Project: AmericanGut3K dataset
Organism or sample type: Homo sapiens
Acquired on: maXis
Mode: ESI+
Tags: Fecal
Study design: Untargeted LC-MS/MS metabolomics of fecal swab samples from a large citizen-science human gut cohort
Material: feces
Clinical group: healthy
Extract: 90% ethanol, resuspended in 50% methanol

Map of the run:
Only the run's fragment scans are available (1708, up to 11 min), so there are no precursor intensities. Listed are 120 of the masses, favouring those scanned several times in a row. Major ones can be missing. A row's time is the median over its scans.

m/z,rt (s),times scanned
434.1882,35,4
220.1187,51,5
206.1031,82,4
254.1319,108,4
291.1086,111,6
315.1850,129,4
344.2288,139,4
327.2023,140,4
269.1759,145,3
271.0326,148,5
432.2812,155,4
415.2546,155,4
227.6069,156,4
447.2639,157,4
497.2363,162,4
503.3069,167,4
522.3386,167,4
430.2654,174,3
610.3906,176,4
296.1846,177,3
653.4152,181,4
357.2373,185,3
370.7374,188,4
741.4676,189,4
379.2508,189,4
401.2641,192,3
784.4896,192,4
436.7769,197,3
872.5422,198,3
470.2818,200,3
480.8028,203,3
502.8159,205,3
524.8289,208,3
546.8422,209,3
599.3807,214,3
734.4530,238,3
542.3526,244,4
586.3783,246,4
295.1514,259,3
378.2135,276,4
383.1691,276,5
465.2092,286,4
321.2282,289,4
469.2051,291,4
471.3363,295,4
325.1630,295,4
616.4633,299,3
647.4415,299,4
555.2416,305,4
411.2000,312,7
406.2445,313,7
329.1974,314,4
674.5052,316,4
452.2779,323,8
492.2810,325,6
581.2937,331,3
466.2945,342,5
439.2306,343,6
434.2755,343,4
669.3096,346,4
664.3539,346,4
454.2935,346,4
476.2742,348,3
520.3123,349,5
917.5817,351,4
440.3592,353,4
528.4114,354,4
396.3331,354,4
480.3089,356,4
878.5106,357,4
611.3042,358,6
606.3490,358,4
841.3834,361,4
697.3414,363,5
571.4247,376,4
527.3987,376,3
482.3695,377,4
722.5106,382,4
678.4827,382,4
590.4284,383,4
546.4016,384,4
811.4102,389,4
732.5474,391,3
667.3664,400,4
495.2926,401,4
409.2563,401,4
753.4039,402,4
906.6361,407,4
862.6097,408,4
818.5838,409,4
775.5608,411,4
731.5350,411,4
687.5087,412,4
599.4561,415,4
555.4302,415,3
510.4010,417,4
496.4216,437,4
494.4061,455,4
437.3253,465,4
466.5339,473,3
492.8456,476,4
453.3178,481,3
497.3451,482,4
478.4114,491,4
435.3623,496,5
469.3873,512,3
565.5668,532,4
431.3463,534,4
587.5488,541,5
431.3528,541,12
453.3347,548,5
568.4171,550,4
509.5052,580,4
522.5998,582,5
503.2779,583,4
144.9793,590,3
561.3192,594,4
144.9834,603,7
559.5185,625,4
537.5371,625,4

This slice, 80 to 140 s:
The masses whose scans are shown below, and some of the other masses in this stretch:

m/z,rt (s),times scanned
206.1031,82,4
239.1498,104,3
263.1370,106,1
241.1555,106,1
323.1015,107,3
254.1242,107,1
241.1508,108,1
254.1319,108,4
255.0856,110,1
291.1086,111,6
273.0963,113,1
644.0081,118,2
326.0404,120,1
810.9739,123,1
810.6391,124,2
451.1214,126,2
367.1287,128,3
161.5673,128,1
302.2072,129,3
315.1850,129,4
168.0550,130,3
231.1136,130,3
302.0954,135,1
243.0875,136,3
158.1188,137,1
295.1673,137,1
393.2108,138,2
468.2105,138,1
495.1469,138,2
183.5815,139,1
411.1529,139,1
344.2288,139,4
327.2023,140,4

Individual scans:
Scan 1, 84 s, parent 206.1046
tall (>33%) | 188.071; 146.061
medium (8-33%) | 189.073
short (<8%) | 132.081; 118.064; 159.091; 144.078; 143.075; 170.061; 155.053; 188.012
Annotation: Fragments with one fitting formula: 159.091 C10H11N2+, 132.081 C9H10N+. No formula scored well. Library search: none.

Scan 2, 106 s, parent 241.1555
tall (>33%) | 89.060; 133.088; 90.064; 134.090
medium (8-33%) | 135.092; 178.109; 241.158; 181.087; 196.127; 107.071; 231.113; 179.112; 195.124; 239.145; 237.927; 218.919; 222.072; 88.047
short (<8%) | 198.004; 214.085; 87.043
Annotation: Fragments with one fitting formula: 107.071 C4H11O3+, 89.060 C4H9O2+. Often a marker: 89.060 (polyethylene glycol unit); isomers are possible. No formula scored well. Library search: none.

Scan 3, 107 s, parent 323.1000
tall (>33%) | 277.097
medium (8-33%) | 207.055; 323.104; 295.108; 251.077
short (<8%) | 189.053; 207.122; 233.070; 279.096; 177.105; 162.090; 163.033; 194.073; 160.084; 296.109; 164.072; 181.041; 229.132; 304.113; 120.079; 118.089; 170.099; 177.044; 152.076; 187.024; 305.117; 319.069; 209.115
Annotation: Tentative composition C11H20N2O7P+. A better scan would help confirm this.

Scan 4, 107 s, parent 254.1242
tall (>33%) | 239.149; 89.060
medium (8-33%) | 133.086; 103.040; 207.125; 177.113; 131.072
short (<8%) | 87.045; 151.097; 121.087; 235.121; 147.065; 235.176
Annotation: Fragments with one fitting formula: 89.060 C4H9O2+, 87.045 C4H7O2+. Often a marker: 89.060 (polyethylene glycol unit); isomers are possible. No formula scored well. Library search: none.

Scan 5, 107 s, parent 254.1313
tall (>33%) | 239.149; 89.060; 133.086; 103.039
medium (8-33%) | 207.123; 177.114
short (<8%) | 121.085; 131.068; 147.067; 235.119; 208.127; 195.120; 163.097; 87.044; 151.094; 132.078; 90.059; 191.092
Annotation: No formula scored well. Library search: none.

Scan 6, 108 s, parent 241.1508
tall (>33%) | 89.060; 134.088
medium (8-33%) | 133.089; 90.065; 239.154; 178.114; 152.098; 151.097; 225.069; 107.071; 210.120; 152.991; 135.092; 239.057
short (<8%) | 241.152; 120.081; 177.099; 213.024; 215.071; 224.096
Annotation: Fragments with one fitting formula: 89.060 C4H9O2+. Often a marker: 89.060 (polyethylene glycol unit); isomers are possible. No formula scored well. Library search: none.

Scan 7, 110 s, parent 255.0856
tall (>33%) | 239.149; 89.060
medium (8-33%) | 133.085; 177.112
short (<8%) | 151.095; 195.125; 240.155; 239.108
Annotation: Tentative composition C12H15O6+. Another ion of the same compound would help confirm this. Some main peaks are unassigned, so the spectrum may be mixed.

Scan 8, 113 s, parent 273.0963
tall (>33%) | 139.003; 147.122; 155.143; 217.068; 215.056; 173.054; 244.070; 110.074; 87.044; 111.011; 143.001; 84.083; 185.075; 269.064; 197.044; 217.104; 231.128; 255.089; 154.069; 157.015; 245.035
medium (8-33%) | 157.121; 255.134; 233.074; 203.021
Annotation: Tentative composition C12H17O7+. Some main peaks are unassigned, so the spectrum may be mixed.

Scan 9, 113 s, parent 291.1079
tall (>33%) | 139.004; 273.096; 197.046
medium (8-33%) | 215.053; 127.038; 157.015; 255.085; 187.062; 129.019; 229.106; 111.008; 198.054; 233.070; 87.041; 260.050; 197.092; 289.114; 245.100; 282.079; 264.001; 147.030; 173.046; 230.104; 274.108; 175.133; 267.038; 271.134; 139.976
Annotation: Tentative composition C12H19O8+. A better scan would help confirm this.

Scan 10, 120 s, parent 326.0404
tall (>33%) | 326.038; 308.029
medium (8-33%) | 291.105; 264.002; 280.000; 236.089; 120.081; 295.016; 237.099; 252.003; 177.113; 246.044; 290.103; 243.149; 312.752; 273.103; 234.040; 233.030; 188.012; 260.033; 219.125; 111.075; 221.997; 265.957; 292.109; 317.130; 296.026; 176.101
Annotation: Neutral losses: H2O to 308.029. Fragments with one fitting formula: 120.081 C8H10N+. Often a marker: 120.081 (phenylalanine immonium); isomers are possible. No formula scored well. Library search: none.

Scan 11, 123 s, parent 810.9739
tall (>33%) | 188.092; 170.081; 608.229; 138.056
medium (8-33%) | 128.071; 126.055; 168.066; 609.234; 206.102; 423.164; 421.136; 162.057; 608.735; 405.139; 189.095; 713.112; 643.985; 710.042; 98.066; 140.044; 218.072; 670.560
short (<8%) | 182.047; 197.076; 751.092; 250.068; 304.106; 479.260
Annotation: Fragments with one fitting formula: 170.081 C8H12NO3+, 140.044 C5H6N3O2+, 128.071 C6H10NO2+. No formula scored well. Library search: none.

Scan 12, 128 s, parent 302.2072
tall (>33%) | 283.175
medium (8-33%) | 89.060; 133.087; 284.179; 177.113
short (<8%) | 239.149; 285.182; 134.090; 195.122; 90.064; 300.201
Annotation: Reads as magnesium adduct ion (MgC16H31O2Na+).

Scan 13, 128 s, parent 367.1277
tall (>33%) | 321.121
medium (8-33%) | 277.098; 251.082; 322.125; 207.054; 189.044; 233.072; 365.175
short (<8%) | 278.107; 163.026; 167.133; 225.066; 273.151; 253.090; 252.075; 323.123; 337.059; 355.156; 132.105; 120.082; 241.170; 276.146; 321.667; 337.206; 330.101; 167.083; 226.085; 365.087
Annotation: Ion C20H19N2O5+, likely [M+H]+ of C20H18N2O5; structure open. A better scan would help confirm this.
Annotated peaks: m/z 321.121 C19H17N2O3+ loss of CH2O2 | m/z 277.098 C17H13N2O2+ loss of C3H6O3 | m/z 251.082 C15H11N2O2+ | m/z 225.066 C13H9N2O2+ | m/z 207.054 C13H7N2O+

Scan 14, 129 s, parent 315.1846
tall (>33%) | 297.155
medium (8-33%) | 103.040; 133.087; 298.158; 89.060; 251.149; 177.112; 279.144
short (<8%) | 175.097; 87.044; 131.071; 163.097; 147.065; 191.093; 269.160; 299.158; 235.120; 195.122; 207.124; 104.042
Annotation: Reads as magnesium adduct ion (MgC15H31O3S+).

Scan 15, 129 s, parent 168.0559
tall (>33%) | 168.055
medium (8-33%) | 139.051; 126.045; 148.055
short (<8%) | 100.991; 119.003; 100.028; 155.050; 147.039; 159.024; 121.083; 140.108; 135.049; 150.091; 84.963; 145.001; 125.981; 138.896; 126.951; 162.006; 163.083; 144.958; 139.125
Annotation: Neutral losses: C2H2O to 126.045. No formula scored well. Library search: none.

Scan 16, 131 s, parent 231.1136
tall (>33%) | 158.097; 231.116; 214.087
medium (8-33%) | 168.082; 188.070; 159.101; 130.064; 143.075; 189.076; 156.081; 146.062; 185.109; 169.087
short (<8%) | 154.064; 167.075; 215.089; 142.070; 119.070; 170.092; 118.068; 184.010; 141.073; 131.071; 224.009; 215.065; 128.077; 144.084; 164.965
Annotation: Neutral losses: NH3 to 214.087, CH2O2 to 185.109, C2H5NO2 to 156.081. Fragments with one fitting formula: 158.097 C11H12N+, 130.064 C9H8N+. Often a marker: 130.064 (indole methylene); isomers are possible. No formula scored well. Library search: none.

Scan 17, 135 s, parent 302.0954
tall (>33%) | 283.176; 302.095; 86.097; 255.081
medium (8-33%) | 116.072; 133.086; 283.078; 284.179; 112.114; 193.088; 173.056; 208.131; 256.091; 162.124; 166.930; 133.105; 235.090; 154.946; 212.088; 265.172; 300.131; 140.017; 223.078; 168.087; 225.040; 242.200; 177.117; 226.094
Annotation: The ion is C15H16N3O2S+. A better scan would help confirm this.

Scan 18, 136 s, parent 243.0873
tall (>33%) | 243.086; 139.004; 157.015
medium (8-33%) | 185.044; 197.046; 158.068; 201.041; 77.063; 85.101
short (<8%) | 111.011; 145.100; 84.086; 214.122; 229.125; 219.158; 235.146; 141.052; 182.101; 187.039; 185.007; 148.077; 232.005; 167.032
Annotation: Neutral losses: C3H6 to 201.041, C2H6O to 197.046. Fragments with one fitting formula: 85.101 C6H13+. No formula scored well. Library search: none.

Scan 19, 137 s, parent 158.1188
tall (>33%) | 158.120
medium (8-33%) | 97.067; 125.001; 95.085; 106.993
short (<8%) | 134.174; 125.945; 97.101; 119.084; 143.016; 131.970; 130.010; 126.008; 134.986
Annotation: Fragments with one fitting formula: 97.101 C7H13+, 95.085 C7H11+. No formula scored well. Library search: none.

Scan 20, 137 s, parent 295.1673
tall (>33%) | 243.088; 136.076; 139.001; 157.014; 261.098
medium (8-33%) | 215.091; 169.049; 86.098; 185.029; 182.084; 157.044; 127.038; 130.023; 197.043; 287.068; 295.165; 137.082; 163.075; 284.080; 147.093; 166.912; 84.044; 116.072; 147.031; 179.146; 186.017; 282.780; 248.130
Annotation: Tentative composition C15H23N2O4+. A better scan would help confirm this.

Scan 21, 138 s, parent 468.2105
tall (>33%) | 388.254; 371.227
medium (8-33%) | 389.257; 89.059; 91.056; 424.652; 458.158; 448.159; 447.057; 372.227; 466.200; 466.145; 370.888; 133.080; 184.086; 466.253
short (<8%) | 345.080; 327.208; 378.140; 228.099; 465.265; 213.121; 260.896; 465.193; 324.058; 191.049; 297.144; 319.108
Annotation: Neutral losses: SO3 to 388.254. Fragments with one fitting formula: 89.059 C4H9O2+. No formula scored well. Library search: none.

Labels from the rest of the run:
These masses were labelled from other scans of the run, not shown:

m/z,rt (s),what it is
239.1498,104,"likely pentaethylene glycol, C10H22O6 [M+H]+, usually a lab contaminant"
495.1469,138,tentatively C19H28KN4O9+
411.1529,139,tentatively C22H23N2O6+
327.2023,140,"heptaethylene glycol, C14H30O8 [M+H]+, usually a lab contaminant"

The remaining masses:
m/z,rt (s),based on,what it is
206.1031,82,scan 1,not assigned
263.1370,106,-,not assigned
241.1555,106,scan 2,not assigned
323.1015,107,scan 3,tentatively C11H20N2O7P+
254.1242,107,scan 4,not assigned
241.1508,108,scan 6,not assigned
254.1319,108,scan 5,not assigned
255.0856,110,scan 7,tentatively C12H15O6+ (the spectrum may be mixed)
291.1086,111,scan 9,tentatively C12H19O8+
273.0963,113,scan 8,tentatively C12H17O7+ (the spectrum may be mixed)
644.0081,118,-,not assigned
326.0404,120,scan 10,not assigned
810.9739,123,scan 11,not assigned
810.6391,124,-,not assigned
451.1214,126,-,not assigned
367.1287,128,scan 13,probably C20H18N2O5 [M+H]+
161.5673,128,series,"probably a PEG-type polymer or detergent, one of a series 44.026 Da apart in neutral mass"
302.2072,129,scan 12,probably a magnesium adduct ion
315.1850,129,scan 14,probably a magnesium adduct ion
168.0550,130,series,"probably a PEG-type polymer or detergent, one of a series 44.026 Da apart in neutral mass"
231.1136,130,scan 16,not assigned
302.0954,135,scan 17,probably C15H16N3O2S+
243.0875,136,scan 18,not assigned
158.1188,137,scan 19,not assigned
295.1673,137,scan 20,tentatively C15H23N2O4+
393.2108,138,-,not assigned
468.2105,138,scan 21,not assigned
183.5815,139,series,"probably a PEG-type polymer or detergent, one of a series 44.026 Da apart in neutral mass"
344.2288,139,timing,"probably [M+NH4]+ of the molecule that gives 327.2023 (heptaethylene glycol), usually a lab contaminant"

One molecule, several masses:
- At 140 s, 2 masses probably come from one molecule, heptaethylene glycol (C14H30O8), usually a lab contaminant: 327.2023 [M+H]+ and 344.2288 [M+NH4]+.